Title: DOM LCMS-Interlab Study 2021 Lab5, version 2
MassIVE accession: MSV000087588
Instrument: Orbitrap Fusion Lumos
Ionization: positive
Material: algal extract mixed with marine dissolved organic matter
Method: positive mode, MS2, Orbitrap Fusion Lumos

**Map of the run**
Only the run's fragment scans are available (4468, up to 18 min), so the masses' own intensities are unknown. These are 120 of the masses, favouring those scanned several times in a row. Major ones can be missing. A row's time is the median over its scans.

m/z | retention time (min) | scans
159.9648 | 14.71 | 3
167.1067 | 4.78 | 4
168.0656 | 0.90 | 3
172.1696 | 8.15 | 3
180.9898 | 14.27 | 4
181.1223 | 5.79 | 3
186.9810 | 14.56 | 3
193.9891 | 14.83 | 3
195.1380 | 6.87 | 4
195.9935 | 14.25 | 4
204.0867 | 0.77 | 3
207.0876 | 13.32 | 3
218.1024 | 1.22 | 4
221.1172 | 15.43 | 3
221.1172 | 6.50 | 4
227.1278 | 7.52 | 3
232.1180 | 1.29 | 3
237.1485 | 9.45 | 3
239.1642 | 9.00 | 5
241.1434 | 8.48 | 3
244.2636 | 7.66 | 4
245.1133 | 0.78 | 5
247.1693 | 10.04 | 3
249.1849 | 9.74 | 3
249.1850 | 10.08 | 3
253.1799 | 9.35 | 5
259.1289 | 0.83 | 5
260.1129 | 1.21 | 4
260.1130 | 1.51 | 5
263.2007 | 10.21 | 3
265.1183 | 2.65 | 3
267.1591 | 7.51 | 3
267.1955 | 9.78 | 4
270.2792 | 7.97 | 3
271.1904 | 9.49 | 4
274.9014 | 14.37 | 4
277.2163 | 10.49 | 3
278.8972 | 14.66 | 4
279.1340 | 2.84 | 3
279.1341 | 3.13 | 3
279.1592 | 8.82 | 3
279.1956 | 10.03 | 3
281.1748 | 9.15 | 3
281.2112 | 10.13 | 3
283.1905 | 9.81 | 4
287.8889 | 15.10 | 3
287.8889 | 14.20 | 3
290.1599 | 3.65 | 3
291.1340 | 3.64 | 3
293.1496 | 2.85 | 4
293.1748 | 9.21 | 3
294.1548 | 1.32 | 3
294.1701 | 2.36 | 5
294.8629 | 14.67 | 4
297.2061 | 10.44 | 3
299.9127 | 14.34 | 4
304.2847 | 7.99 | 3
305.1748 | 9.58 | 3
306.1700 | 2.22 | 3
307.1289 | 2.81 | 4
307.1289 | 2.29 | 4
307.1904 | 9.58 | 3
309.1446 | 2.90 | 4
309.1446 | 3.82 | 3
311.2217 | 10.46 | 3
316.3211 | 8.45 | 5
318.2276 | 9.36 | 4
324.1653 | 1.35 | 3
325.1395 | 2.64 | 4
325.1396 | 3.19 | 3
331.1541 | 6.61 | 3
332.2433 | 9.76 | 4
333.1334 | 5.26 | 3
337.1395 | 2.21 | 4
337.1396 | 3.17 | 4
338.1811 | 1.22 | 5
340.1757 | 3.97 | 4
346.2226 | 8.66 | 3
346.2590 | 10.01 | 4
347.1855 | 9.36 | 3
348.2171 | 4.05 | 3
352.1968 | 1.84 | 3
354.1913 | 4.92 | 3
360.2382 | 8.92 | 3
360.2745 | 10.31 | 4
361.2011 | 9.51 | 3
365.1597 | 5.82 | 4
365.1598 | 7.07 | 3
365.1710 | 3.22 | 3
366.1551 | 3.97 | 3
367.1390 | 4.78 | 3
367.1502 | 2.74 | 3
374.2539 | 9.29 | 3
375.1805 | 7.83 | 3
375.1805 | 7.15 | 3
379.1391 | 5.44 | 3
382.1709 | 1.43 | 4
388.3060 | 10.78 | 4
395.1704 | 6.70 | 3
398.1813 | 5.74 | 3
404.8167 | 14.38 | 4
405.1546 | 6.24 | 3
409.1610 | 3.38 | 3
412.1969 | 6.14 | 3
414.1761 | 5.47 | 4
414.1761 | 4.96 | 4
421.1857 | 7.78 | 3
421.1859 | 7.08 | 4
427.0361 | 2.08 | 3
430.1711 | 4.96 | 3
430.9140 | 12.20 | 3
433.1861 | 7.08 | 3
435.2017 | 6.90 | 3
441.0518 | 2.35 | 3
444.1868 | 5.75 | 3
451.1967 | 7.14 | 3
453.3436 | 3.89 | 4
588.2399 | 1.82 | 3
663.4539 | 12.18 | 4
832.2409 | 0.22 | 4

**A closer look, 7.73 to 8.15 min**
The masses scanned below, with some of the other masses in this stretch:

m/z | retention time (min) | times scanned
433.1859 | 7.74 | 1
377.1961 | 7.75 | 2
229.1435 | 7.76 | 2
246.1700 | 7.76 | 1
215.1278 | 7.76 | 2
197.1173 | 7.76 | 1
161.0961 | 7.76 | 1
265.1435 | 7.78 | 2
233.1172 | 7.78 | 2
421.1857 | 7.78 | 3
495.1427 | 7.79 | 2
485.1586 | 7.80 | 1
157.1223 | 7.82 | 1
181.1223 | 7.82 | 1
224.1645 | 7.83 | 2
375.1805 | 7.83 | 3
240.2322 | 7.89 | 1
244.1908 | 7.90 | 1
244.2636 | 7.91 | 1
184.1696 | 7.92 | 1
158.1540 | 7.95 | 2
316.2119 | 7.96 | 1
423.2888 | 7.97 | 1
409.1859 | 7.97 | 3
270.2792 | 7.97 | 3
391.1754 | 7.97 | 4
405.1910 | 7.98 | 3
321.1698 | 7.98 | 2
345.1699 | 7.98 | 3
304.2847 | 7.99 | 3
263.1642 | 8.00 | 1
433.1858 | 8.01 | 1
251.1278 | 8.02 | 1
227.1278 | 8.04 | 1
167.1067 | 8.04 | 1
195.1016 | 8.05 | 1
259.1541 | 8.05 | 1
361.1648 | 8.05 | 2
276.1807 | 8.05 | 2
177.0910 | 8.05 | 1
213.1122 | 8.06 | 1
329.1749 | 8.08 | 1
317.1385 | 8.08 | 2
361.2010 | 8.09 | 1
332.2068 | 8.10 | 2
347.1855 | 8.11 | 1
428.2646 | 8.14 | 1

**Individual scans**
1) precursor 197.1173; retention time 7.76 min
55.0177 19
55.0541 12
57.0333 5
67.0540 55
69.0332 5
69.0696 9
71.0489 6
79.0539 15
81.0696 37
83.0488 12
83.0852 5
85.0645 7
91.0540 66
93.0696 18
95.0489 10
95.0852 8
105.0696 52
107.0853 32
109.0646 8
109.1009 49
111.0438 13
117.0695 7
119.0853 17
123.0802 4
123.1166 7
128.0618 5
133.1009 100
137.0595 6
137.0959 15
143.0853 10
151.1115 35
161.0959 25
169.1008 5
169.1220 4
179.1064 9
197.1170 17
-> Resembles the [M+H-H2O]+ spectrum of 3-hydroxy-4-decenoic acid (CCCCCC=CC(O)CC(=O)O, m/z 169.1223); the precursor differs by +CO. (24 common, 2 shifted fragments) Ion formula C11H17O3+. The formula is firmer than the structure.
Assigned peaks: 55.0541 C4H7+; 57.0333 C3H5O+; 67.0540 C5H7+; 69.0332 C4H5O+; 69.0696 C5H9+; 71.0489 C4H7O+; 79.0539 C6H7+; 81.0696 C6H9+; 83.0488 C5H7O+; 83.0852 C6H11+; 85.0645 C5H9O+; 91.0540 C7H7+; 93.0696 C7H9+; 95.0489 C6H7O+; 95.0852 C7H11+; 105.0696 C8H9+ (loss of C3H8O3); 107.0853 C8H11+ (loss of C3H6O3); 109.0646 C7H9O+ (loss of C4H8O2); 109.1009 C8H13+ (loss of C3H4O3); 111.0438 C6H7O2+ (loss of C5H10O); 123.0802 C8H11O+ (loss of C3H6O2); 123.1166 C9H15+ (loss of C2H2O3); 133.1009 C10H13+ (loss of CH2O2 + H2O); 137.0595 C8H9O2+ (loss of C3H8O); 137.0959 C9H13O+ (loss of C2H4O2); 151.1115 C10H15O+ (loss of CH2O2); 161.0959 C11H13O+ (loss of 2 H2O); 169.1220 C10H17O2+ (loss of CO); 179.1064 C11H15O2+ (loss of H2O); 197.1170 C11H17O3+ (precursor)

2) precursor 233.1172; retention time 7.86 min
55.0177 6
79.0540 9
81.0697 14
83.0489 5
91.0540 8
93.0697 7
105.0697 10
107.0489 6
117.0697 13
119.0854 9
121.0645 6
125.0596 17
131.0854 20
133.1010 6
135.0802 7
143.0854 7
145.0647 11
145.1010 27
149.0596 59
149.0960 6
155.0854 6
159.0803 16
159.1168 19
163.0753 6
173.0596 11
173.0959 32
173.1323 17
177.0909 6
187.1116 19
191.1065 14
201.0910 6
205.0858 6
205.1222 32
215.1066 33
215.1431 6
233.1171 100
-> Level 3: related to the [M+H-H2O]+ ion of parthenolide, C=C1C(=O)OC2C1CCC(C)=CCCC1(C)OC21, with +O -CH2 (+1.9793 Da). 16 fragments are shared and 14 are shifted. That gives C14H17O3+. The formula is firmer than the structure.
Assigned peaks: 79.0540 C6H7+; 81.0697 C6H9+; 83.0489 C5H7O+; 91.0540 C7H7+; 93.0697 C7H9+; 105.0697 C8H9+; 107.0489 C7H7O+; 117.0697 C9H9+; 119.0854 C9H11+; 121.0645 C8H9O+; 131.0854 C10H11+; 133.1010 C10H13+; 135.0802 C9H11O+ (loss of C5H6O2); 143.0854 C11H11+ (loss of C3H6O3); 145.0647 C10H9O+ (loss of C4H8O2); 145.1010 C11H13+ (loss of C3H4O3); 149.0596 C9H9O2+ (loss of C5H8O); 155.0854 C12H11+ (loss of C2H6O3); 159.0803 C11H11O+ (loss of C3H6O2); 159.1168 C12H15+ (loss of C2H2O3); 163.0753 C10H11O2+ (loss of C4H6O); 173.0596 C11H9O2+ (loss of C3H8O); 173.0959 C12H13O+ (loss of C2H4O2); 177.0909 C11H13O2+ (loss of C3H4O); 187.1116 C13H15O+ (loss of CH2O2); 191.1065 C12H15O2+ (loss of C2H2O); 205.0858 C12H13O3+ (loss of C2H4); 205.1222 C13H17O2+ (loss of CO); 215.1066 C14H15O2+ (loss of H2O); 233.1171 C14H17O3+ (precursor)

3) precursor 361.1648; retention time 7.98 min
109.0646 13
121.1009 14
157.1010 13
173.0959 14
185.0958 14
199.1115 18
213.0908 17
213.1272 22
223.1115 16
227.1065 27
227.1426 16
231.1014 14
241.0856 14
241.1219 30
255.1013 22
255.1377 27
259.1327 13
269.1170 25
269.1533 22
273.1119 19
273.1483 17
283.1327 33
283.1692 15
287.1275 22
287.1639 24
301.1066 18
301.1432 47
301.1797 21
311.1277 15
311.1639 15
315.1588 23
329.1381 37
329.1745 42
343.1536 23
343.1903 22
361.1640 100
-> The ion is C20H25O6+. (p = 1.00).
Assigned peaks: 109.0646 C7H9O+; 121.1009 C9H13+; 157.1010 C12H13+; 173.0959 C12H13O+; 185.0958 C13H13O+; 199.1115 C14H15O+; 213.0908 C14H13O2+; 213.1272 C15H17O+; 223.1115 C16H15O+; 227.1065 C15H15O2+; 227.1426 C16H19O+; 231.1014 C14H15O3+; 241.0856 C15H13O3+; 241.1219 C16H17O2+; 255.1013 C16H15O3+; 255.1377 C17H19O2+; 259.1327 C16H19O3+; 269.1170 C17H17O3+ (loss of C3H8O3); 269.1533 C18H21O2+ (loss of C2H4O4); 273.1119 C16H17O4+ (loss of C4H8O2); 273.1483 C17H21O3+ (loss of C3H4O3); 283.1327 C18H19O3+ (loss of C2H6O3); 283.1692 C19H23O2+ (loss of CH2O4); 287.1275 C17H19O4+ (loss of C3H6O2); 287.1639 C18H23O3+ (loss of C2H2O3); 301.1066 C17H17O5+ (loss of C3H8O); 301.1432 C18H21O4+ (loss of C2H4O2); 311.1277 C19H19O4+; 315.1588 C19H23O4+ (loss of CH2O2); 329.1381 C19H21O5+ (loss of CH4O); 343.1536 C20H23O5+ (loss of H2O); 361.1640 C20H25O6+ (precursor)

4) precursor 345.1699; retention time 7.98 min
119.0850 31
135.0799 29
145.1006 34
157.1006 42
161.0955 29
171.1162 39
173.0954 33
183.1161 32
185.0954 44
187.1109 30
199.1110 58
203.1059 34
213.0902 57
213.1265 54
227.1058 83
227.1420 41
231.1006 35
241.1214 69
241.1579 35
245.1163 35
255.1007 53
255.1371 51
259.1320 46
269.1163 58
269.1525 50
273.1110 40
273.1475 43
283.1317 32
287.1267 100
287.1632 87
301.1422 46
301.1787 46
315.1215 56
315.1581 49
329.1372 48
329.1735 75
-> The ion is C20H25O5+. (p = 0.99).
Assigned peaks: 119.0850 C9H11+; 135.0799 C9H11O+; 145.1006 C11H13+; 157.1006 C12H13+; 161.0955 C11H13O+; 171.1162 C13H15+; 173.0954 C12H13O+; 183.1161 C14H15+; 185.0954 C13H13O+; 187.1109 C13H15O+; 199.1110 C14H15O+; 203.1059 C13H15O2+; 213.0902 C14H13O2+; 213.1265 C15H17O+; 227.1058 C15H15O2+; 227.1420 C16H19O+; 231.1006 C14H15O3+; 241.1214 C16H17O2+; 241.1579 C17H21O+; 245.1163 C15H17O3+; 255.1007 C16H15O3+ (loss of C4H10O2); 255.1371 C17H19O2+ (loss of C3H6O3); 259.1320 C16H19O3+ (loss of C4H6O2); 269.1163 C17H17O3+ (loss of C3H8O2); 269.1525 C18H21O2+ (loss of C2H4O3); 273.1110 C16H17O4+ (loss of C4H8O); 273.1475 C17H21O3+ (loss of C3H4O2); 283.1317 C18H19O3+ (loss of C2H6O2); 287.1267 C17H19O4+ (loss of C3H6O); 287.1632 C18H23O3+ (loss of C2H2O2); 301.1422 C18H21O4+ (loss of C2H4O); 301.1787 C19H25O3+ (loss of CO2); 315.1215 C18H19O5+ (loss of C2H6); 315.1581 C19H23O4+ (loss of CH2O); 329.1372 C19H21O5+ (loss of CH4)

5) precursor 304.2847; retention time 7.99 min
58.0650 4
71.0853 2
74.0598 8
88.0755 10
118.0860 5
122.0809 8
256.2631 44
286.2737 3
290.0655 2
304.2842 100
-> The ion is C17H38NO3+. (p = 0.98). Class: Organonitrogen compounds.
Assigned peaks: 58.0650 C3H8N+; 71.0853 C5H11+; 74.0598 C3H8NO+; 88.0755 C4H10NO+; 118.0860 C5H12NO2+; 122.0809 C4H12NO3+; 256.2631 C16H34NO+ (loss of CH4O2); 286.2737 C17H36NO2+ (loss of H2O); 304.2842 C17H38NO3+ (precursor)

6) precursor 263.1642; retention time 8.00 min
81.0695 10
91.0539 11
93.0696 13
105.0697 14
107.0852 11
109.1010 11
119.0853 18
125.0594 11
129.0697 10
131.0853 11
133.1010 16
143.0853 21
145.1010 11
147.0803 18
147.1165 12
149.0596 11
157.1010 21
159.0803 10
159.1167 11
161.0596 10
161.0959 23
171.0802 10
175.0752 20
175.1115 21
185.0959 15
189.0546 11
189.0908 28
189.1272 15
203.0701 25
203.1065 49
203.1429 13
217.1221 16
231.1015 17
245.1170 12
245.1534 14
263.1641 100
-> The ion is C16H23O3+. (p = 1.00).
Assigned peaks: 81.0695 C6H9+; 91.0539 C7H7+; 93.0696 C7H9+; 105.0697 C8H9+; 107.0852 C8H11+; 109.1010 C8H13+; 119.0853 C9H11+; 125.0594 C7H9O2+; 129.0697 C10H9+; 131.0853 C10H11+; 133.1010 C10H13+; 143.0853 C11H11+; 145.1010 C11H13+; 147.0803 C10H11O+; 147.1165 C11H15+; 149.0596 C9H9O2+; 157.1010 C12H13+; 159.0803 C11H11O+; 159.1167 C12H15+; 161.0596 C10H9O2+; 161.0959 C11H13O+; 175.0752 C11H11O2+ (loss of C5H12O); 175.1115 C12H15O+ (loss of C4H8O2); 185.0959 C13H13O+; 189.0908 C12H13O2+ (loss of C4H10O); 189.1272 C13H17O+ (loss of C3H6O2); 203.1065 C13H15O2+ (loss of C3H8O); 203.1429 C14H19O+ (loss of C2H4O2); 217.1221 C14H17O2+ (loss of C2H6O); 245.1534 C16H21O2+ (loss of H2O); 263.1641 C16H23O3+ (precursor)

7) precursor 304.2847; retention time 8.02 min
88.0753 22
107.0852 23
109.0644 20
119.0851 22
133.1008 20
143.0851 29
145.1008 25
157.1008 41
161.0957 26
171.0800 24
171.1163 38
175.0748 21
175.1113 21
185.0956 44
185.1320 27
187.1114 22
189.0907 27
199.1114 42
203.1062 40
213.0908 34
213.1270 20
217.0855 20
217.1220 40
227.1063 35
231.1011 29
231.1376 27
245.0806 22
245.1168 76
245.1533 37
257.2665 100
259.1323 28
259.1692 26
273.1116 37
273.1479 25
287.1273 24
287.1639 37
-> The ion is C17H38NO3+. A better scan would help confirm this. Much of the strong signal is not assigned to this ion.

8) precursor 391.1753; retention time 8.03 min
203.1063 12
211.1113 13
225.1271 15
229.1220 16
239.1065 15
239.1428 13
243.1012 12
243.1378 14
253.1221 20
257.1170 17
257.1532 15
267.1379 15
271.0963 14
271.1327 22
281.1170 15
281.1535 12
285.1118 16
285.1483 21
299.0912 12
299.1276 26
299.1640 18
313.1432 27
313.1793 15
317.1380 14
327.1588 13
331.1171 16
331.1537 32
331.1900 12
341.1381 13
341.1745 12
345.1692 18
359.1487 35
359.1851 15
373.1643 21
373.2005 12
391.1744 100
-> The ion is C21H27O7+. (p = 1.00).
Assigned peaks: 203.1063 C13H15O2+; 211.1113 C15H15O+; 225.1271 C16H17O+; 229.1220 C15H17O2+; 239.1065 C16H15O2+; 239.1428 C17H19O+; 243.1012 C15H15O3+; 243.1378 C16H19O2+; 253.1221 C17H17O2+; 257.1170 C16H17O3+; 257.1532 C17H21O2+; 267.1379 C18H19O2+; 271.0963 C16H15O4+; 271.1327 C17H19O3+; 281.1170 C18H17O3+; 281.1535 C19H21O2+; 285.1118 C17H17O4+; 285.1483 C18H21O3+; 299.1276 C18H19O4+ (loss of C3H8O3); 299.1640 C19H23O3+ (loss of C2H4O4); 313.1432 C19H21O4+ (loss of C2H6O3); 313.1793 C20H25O3+ (loss of CH2O4); 317.1380 C18H21O5+ (loss of C3H6O2); 327.1588 C20H23O4+ (loss of CH2O2 + H2O); 331.1171 C18H19O6+ (loss of C3H8O); 331.1537 C19H23O5+ (loss of C2H4O2); 341.1381 C20H21O5+; 345.1692 C20H25O5+ (loss of CH2O2); 359.1487 C20H23O6+ (loss of CH4O); 373.1643 C21H25O6+ (loss of H2O); 391.1744 C21H27O7+ (precursor)

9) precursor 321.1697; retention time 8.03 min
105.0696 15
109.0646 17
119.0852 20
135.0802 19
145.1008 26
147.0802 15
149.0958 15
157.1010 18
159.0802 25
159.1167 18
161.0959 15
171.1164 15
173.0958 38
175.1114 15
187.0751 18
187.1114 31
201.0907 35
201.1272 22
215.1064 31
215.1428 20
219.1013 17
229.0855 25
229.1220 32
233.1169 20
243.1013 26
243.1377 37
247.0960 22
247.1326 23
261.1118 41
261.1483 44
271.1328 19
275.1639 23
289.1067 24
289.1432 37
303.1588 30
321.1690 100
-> The ion is C18H25O5+. (p = 0.99).
Assigned peaks: 105.0696 C8H9+; 109.0646 C7H9O+; 119.0852 C9H11+; 135.0802 C9H11O+; 145.1008 C11H13+; 147.0802 C10H11O+; 149.0958 C10H13O+; 157.1010 C12H13+; 159.0802 C11H11O+; 159.1167 C12H15+; 161.0959 C11H13O+; 171.1164 C13H15+; 173.0958 C12H13O+; 175.1114 C12H15O+; 187.0751 C12H11O2+; 187.1114 C13H15O+; 201.0907 C13H13O2+; 201.1272 C14H17O+; 215.1064 C14H15O2+; 215.1428 C15H19O+; 219.1013 C13H15O3+; 229.1220 C15H17O2+ (loss of C3H8O3); 233.1169 C14H17O3+ (loss of C4H8O2); 243.1013 C15H15O3+; 243.1377 C16H19O2+ (loss of C2H6O3); 247.0960 C14H15O4+ (loss of C4H10O); 247.1326 C15H19O3+ (loss of C3H6O2); 261.1118 C15H17O4+ (loss of C3H8O); 261.1483 C16H21O3+ (loss of C2H4O2); 271.1328 C17H19O3+; 275.1639 C17H23O3+ (loss of CH2O2); 289.1432 C17H21O4+ (loss of CH4O); 303.1588 C18H23O4+ (loss of H2O); 321.1690 C18H25O5+ (precursor)

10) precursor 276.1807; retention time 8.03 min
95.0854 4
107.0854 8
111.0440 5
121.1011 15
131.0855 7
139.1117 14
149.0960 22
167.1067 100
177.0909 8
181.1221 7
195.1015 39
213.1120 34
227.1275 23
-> The ion is C13H26NO5+. (p = 1.00).
Assigned peaks: 95.0854 C7H11+; 107.0854 C8H11+; 111.0440 C6H7O2+; 121.1011 C9H13+; 131.0855 C10H11+; 139.1117 C9H15O+; 149.0960 C10H13O+; 167.1067 C10H15O2+; 177.0909 C11H13O2+; 181.1221 C11H17O2+; 195.1015 C11H15O3+; 213.1120 C11H17O4+; 227.1275 C12H19O4+

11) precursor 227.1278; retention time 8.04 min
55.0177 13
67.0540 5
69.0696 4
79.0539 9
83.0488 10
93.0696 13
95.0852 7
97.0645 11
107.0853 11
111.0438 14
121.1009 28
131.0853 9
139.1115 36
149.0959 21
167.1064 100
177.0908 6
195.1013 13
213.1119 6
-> The ion is C12H19O4+. (p = 1.00).
Assigned peaks: 55.0177 C3H3O+; 67.0540 C5H7+; 69.0696 C5H9+; 79.0539 C6H7+; 83.0488 C5H7O+; 93.0696 C7H9+; 95.0852 C7H11+; 97.0645 C6H9O+; 107.0853 C8H11+; 111.0438 C6H7O2+; 121.1009 C9H13+; 131.0853 C10H11+; 139.1115 C9H15O+ (loss of C3H4O3); 149.0959 C10H13O+ (loss of C2H6O3); 167.1064 C10H15O2+ (loss of C2H4O2); 177.0908 C11H13O2+; 195.1013 C11H15O3+ (loss of CH4O); 213.1119 C11H17O4+ (loss of CH2)

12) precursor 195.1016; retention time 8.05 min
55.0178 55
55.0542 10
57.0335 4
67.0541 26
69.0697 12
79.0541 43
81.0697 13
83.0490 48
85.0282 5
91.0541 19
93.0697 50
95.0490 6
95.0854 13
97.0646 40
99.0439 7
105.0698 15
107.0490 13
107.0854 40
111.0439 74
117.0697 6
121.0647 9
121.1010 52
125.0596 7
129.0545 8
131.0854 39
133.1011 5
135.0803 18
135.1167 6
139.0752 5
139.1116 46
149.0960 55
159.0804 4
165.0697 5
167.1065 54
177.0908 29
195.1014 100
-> The ion is C11H15O3+. (p = 1.00).
Assigned peaks: 55.0178 C3H3O+; 55.0542 C4H7+; 57.0335 C3H5O+; 67.0541 C5H7+; 69.0697 C5H9+; 79.0541 C6H7+; 81.0697 C6H9+; 83.0490 C5H7O+; 85.0282 C4H5O2+; 91.0541 C7H7+; 93.0697 C7H9+; 95.0490 C6H7O+; 95.0854 C7H11+; 97.0646 C6H9O+ (loss of C5H6O2); 99.0439 C5H7O2+ (loss of C6H8O); 105.0698 C8H9+ (loss of C3H6O3); 107.0490 C7H7O+ (loss of C4H8O2); 107.0854 C8H11+ (loss of C3H4O3); 111.0439 C6H7O2+ (loss of C5H8O); 117.0697 C9H9+ (loss of C2H6O3); 121.0647 C8H9O+ (loss of C3H6O2); 121.1010 C9H13+ (loss of C2H2O3); 125.0596 C7H9O2+ (loss of C4H6O); 129.0545 C6H9O3+ (loss of C5H6); 131.0854 C10H11+ (loss of CH2O2 + H2O); 133.1011 C10H13+ (loss of CH2O3); 135.0803 C9H11O+ (loss of C2H4O2); 139.0752 C8H11O2+ (loss of C3H4O); 139.1116 C9H15O+ (loss of C2O2); 149.0960 C10H13O+ (loss of CH2O2); 159.0804 C11H11O+ (loss of 2 H2O); 167.1065 C10H15O2+ (loss of CO); 177.0908 C11H13O2+ (loss of H2O); 195.1014 C11H15O3+ (precursor)

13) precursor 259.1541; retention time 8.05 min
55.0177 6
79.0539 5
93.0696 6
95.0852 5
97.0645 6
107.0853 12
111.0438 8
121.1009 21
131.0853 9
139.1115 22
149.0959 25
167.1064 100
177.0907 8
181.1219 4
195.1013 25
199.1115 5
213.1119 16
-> [M+H]+ of C13H22O5; a weak lead is dimethyl 4-oxoundecanedioate, COC(=O)CCCCCCC(=O)CCC(=O)OC or something close to it. (p = 0.50).
Assigned peaks: 55.0177 C3H3O+; 79.0539 C6H7+; 93.0696 C7H9+; 95.0852 C7H11+; 97.0645 C6H9O+; 107.0853 C8H11+; 111.0438 C6H7O2+; 121.1009 C9H13+; 131.0853 C10H11+; 139.1115 C9H15O+; 149.0959 C10H13O+; 167.1064 C10H15O2+ (loss of C3H8O3); 177.0907 C11H13O2+; 181.1219 C11H17O2+ (loss of C2H6O3); 195.1013 C11H15O3+; 213.1119 C11H17O4+ (loss of C2H6O)
Ranked candidates for C13H22O5 [M+H]+: dimethyl 4-oxoundecanedioate, COC(=O)CCCCCCC(=O)CCC(=O)OC 0.14; not listed 0.86

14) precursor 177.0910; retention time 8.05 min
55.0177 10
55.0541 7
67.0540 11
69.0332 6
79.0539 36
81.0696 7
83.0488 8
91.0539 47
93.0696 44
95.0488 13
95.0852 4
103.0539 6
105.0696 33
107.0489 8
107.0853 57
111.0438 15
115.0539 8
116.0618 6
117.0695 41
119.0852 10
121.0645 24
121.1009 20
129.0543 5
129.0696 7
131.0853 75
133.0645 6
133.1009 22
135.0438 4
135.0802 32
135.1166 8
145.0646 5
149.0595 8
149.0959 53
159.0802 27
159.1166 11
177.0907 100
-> The ion is C11H13O2+. (p = 1.00).
Assigned peaks: 55.0177 C3H3O+; 55.0541 C4H7+; 67.0540 C5H7+; 69.0332 C4H5O+; 79.0539 C6H7+ (loss of C5H6O2); 81.0696 C6H9+ (loss of C5H4O2); 83.0488 C5H7O+ (loss of C6H6O); 91.0539 C7H7+ (loss of C4H6O2); 93.0696 C7H9+ (loss of C4H4O2); 95.0488 C6H7O+ (loss of C5H6O); 95.0852 C7H11+ (loss of C4H2O2); 103.0539 C8H7+ (loss of C3H6O2); 105.0696 C8H9+ (loss of C3H4O2); 107.0489 C7H7O+ (loss of C4H6O); 107.0853 C8H11+ (loss of C3H2O2); 111.0438 C6H7O2+ (loss of C5H6); 115.0539 C9H7+ (loss of C2H6O2); 117.0695 C9H9+ (loss of C2H4O2); 119.0852 C9H11+ (loss of C2H2O2); 121.0645 C8H9O+ (loss of C3H4O); 121.1009 C9H13+ (loss of C2O2); 129.0696 C10H9+ (loss of CH4O2); 131.0853 C10H11+ (loss of CH2O2); 133.0645 C9H9O+ (loss of C2H4O); 133.1009 C10H13+ (loss of CO2); 135.0438 C8H7O2+ (loss of C3H6); 135.0802 C9H11O+ (loss of C2H2O); 145.0646 C10H9O+ (loss of CH4O); 149.0595 C9H9O2+ (loss of C2H4); 149.0959 C10H13O+ (loss of CO); 159.0802 C11H11O+ (loss of H2O); 177.0907 C11H13O2+ (precursor)

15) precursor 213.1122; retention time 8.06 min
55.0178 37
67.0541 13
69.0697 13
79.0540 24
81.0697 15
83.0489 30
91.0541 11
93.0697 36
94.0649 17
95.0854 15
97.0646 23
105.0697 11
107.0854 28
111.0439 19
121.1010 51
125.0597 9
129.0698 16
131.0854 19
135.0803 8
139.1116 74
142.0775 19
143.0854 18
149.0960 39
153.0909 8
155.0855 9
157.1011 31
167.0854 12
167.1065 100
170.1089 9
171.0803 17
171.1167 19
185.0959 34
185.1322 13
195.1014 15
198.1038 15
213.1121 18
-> The ion is C11H17O4+. (p = 1.00).
Assigned peaks: 55.0178 C3H3O+; 67.0541 C5H7+; 69.0697 C5H9+; 79.0540 C6H7+; 81.0697 C6H9+; 83.0489 C5H7O+; 91.0541 C7H7+; 93.0697 C7H9+; 95.0854 C7H11+; 97.0646 C6H9O+; 105.0697 C8H9+; 107.0854 C8H11+; 111.0439 C6H7O2+; 121.1010 C9H13+ (loss of C2H4O4); 125.0597 C7H9O2+ (loss of C4H8O2); 129.0698 C10H9+; 131.0854 C10H11+; 135.0803 C9H11O+ (loss of C2H6O3); 139.1116 C9H15O+ (loss of C2H2O3); 142.0775 C11H10+•; 149.0960 C10H13O+ (loss of CH2O2 + H2O); 153.0909 C9H13O2+ (loss of C2H4O2); 167.1065 C10H15O2+ (loss of CH2O2); 195.1014 C11H15O3+ (loss of H2O); 213.1121 C11H17O4+ (precursor)

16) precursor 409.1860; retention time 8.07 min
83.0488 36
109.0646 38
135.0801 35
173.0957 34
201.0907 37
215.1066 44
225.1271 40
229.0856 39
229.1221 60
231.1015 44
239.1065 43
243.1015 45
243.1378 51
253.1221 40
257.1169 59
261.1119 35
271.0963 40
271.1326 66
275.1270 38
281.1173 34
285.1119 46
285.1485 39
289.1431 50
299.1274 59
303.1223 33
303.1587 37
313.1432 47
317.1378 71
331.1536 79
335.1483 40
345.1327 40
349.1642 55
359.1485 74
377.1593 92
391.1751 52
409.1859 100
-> Ion C21H29O8+, likely [M+H]+ of C21H28O8; structure open. (p = 0.92).
Assigned peaks: 83.0488 C5H7O+; 109.0646 C7H9O+; 135.0801 C9H11O+; 173.0957 C12H13O+; 201.0907 C13H13O2+; 215.1066 C14H15O2+; 225.1271 C16H17O+; 229.0856 C14H13O3+; 229.1221 C15H17O2+; 231.1015 C14H15O3+; 243.1015 C15H15O3+; 243.1378 C16H19O2+; 257.1169 C16H17O3+; 261.1119 C15H17O4+; 271.1326 C17H19O3+; 275.1270 C16H19O4+; 281.1173 C18H17O3+; 285.1485 C18H21O3+; 289.1431 C17H21O4+; 299.1274 C18H19O4+; 303.1223 C17H19O5+; 303.1587 C18H23O4+; 313.1432 C19H21O4+; 317.1378 C18H21O5+ (loss of C3H8O3); 331.1536 C19H23O5+ (loss of C2H6O3); 335.1483 C18H23O6+ (loss of C3H6O2); 345.1327 C19H21O6+; 349.1642 C19H25O6+ (loss of C2H4O2); 359.1485 C20H23O6+; 377.1593 C20H25O7+ (loss of CH4O); 391.1751 C21H27O7+ (loss of H2O); 409.1859 C21H29O8+ (precursor)

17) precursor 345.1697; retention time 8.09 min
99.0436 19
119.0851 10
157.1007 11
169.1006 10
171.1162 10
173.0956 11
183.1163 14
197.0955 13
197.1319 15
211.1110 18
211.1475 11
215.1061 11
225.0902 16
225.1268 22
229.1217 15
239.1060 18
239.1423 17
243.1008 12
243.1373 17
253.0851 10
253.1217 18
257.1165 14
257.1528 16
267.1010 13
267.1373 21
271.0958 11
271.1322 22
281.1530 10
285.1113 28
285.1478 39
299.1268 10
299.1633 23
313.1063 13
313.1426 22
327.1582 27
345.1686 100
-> The ion is C20H25O5+. (p = 1.00).
Assigned peaks: 99.0436 C5H7O2+; 119.0851 C9H11+; 157.1007 C12H13+; 169.1006 C13H13+; 171.1162 C13H15+; 173.0956 C12H13O+; 183.1163 C14H15+; 197.0955 C14H13O+; 197.1319 C15H17+; 211.1110 C15H15O+; 211.1475 C16H19+; 215.1061 C14H15O2+; 225.0902 C15H13O2+; 225.1268 C16H17O+; 229.1217 C15H17O2+; 239.1060 C16H15O2+; 239.1423 C17H19O+; 243.1008 C15H15O3+; 243.1373 C16H19O2+; 253.1217 C17H17O2+ (loss of C3H8O3); 257.1165 C16H17O3+ (loss of C4H8O2); 257.1528 C17H21O2+ (loss of C3H4O3); 267.1010 C17H15O3+; 267.1373 C18H19O2+ (loss of C2H6O3); 271.0958 C16H15O4+ (loss of C4H10O); 271.1322 C17H19O3+ (loss of C3H6O2); 281.1530 C19H21O2+ (loss of CH2O2 + H2O); 285.1113 C17H17O4+ (loss of C3H8O); 285.1478 C18H21O3+ (loss of C2H4O2); 299.1268 C18H19O4+ (loss of C2H6O); 299.1633 C19H23O3+ (loss of CH2O2); 313.1426 C19H21O4+ (loss of CH4O); 327.1582 C20H23O4+ (loss of H2O); 345.1686 C20H25O5+ (precursor)

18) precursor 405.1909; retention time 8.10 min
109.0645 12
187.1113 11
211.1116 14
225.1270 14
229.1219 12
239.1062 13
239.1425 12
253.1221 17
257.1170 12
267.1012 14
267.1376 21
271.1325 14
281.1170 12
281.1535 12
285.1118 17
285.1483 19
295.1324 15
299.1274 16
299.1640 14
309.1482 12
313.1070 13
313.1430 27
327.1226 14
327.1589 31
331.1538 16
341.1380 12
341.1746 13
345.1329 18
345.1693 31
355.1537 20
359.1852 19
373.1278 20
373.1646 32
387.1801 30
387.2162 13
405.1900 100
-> Ion C22H29O7+, likely [M+H]+ of C22H28O7; structure open. (p = 0.89).
Assigned peaks: 109.0645 C7H9O+; 187.1113 C13H15O+; 211.1116 C15H15O+; 225.1270 C16H17O+; 229.1219 C15H17O2+; 239.1062 C16H15O2+; 239.1425 C17H19O+; 253.1221 C17H17O2+; 257.1170 C16H17O3+; 267.1376 C18H19O2+; 271.1325 C17H19O3+; 281.1535 C19H21O2+; 285.1118 C17H17O4+; 285.1483 C18H21O3+; 295.1324 C19H19O3+; 299.1274 C18H19O4+; 299.1640 C19H23O3+; 309.1482 C20H21O3+; 313.1430 C19H21O4+ (loss of C3H8O3); 327.1226 C19H19O5+; 327.1589 C20H23O4+ (loss of C2H6O3); 331.1538 C19H23O5+ (loss of C3H6O2); 341.1380 C20H21O5+; 341.1746 C21H25O4+ (loss of CH2O2 + H2O); 345.1329 C19H21O6+ (loss of C3H8O); 345.1693 C20H25O5+ (loss of C2H4O2); 355.1537 C21H23O5+; 359.1852 C21H27O5+ (loss of CH2O2); 373.1646 C21H25O6+ (loss of CH4O); 387.1801 C22H27O6+ (loss of H2O); 405.1900 C22H29O7+ (precursor)

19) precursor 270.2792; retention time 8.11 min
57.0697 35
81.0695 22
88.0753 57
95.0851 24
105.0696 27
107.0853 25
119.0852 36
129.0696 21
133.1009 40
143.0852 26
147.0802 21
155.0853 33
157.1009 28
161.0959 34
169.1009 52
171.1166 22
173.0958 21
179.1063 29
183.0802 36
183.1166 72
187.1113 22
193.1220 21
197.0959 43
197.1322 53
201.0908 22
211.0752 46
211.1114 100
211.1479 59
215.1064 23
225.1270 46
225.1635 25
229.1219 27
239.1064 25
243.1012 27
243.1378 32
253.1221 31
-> The ion is C17H36NO+. A better scan would help confirm this. Much of the strong signal is not assigned to this ion.

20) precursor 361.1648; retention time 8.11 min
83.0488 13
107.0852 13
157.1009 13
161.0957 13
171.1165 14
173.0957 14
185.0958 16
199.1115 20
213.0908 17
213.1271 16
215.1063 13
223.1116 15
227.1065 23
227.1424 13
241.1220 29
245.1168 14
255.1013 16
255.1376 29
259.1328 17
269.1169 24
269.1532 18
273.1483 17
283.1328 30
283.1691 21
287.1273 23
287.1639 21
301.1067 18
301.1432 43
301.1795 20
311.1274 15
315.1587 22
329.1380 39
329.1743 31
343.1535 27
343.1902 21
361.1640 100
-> The ion is C20H25O6+. (p = 1.00).
Assigned peaks: 83.0488 C5H7O+; 107.0852 C8H11+; 157.1009 C12H13+; 161.0957 C11H13O+; 171.1165 C13H15+; 173.0957 C12H13O+; 185.0958 C13H13O+; 199.1115 C14H15O+; 213.0908 C14H13O2+; 213.1271 C15H17O+; 215.1063 C14H15O2+; 223.1116 C16H15O+; 227.1065 C15H15O2+; 227.1424 C16H19O+; 241.1220 C16H17O2+; 245.1168 C15H17O3+; 255.1013 C16H15O3+; 255.1376 C17H19O2+; 259.1328 C16H19O3+; 269.1169 C17H17O3+ (loss of C3H8O3); 269.1532 C18H21O2+ (loss of C2H4O4); 273.1483 C17H21O3+ (loss of C3H4O3); 283.1328 C18H19O3+ (loss of C2H6O3); 283.1691 C19H23O2+ (loss of CH2O4); 287.1273 C17H19O4+ (loss of C3H6O2); 287.1639 C18H23O3+ (loss of C2H2O3); 301.1067 C17H17O5+ (loss of C3H8O); 301.1432 C18H21O4+ (loss of C2H4O2); 311.1274 C19H19O4+; 315.1587 C19H23O4+ (loss of CH2O2); 329.1380 C19H21O5+ (loss of CH4O); 343.1535 C20H23O5+ (loss of H2O); 361.1640 C20H25O6+ (precursor)

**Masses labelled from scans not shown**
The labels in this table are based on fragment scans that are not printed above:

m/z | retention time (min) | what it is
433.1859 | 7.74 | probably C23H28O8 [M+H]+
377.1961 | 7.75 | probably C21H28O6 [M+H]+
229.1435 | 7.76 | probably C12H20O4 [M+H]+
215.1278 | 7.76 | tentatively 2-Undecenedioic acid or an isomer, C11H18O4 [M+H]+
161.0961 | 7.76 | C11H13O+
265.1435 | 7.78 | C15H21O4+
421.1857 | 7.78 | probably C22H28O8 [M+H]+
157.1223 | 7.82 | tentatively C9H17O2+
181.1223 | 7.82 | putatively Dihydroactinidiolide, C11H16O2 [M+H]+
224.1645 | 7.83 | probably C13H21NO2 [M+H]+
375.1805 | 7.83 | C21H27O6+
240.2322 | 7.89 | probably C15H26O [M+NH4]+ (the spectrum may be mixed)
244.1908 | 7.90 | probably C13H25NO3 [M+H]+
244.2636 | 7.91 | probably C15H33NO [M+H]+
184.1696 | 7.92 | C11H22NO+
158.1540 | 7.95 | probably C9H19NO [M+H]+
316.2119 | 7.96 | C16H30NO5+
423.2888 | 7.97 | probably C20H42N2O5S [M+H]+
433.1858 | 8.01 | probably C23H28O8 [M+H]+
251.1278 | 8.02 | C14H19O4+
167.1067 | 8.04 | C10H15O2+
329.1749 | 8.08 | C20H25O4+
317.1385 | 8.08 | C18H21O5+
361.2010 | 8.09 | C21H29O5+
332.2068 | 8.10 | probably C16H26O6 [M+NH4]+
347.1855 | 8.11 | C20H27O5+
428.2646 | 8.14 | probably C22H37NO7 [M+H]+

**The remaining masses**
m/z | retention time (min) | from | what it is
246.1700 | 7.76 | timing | probably [M+NH4]+ of the molecule that gives 229.1435 (C12H20O4)
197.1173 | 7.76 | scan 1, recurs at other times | C11H17O3+ (perhaps background, or a peak's tail)
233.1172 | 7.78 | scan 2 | C14H17O3+
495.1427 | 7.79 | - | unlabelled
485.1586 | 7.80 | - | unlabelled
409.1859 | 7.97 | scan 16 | probably C21H28O8 [M+H]+
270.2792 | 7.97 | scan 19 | probably C17H36NO+ (the spectrum may be mixed)
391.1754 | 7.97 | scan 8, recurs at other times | C21H27O7+ (perhaps background, or a peak's tail)
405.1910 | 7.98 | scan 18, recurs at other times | probably C22H28O7 [M+H]+ (perhaps background, or a peak's tail)
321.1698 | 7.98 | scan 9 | C18H25O5+
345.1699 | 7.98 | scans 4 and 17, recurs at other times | C20H25O5+ (perhaps background, or a peak's tail)
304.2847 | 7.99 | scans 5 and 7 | C17H38NO3+
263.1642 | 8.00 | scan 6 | C16H23O3+
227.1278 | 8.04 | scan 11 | C12H19O4+
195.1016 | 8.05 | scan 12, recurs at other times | C11H15O3+ (perhaps background, or a peak's tail)
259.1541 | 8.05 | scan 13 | tentatively dimethyl 4-oxoundecanedioate or an isomer, C13H22O5 [M+H]+
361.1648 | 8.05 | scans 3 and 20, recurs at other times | C20H25O6+ (perhaps background, or a peak's tail)
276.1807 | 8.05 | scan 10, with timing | probably [M+NH4]+ of the molecule that gives 259.1541 (tentatively dimethyl 4-oxoundecanedioate or an isomer)
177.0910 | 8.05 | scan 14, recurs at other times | C11H13O2+ (perhaps background, or a peak's tail)
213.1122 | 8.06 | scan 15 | C11H17O4+

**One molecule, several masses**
- At 7.76 min, 2 masses probably come from one molecule, C12H20O4: 229.1435 [M+H]+ and 246.1700 [M+NH4]+.
- At 8.05 min, 2 masses probably come from one molecule, tentatively dimethyl 4-oxoundecanedioate or an isomer (C13H22O5): 259.1541 [M+H]+ and 276.1807 [M+NH4]+.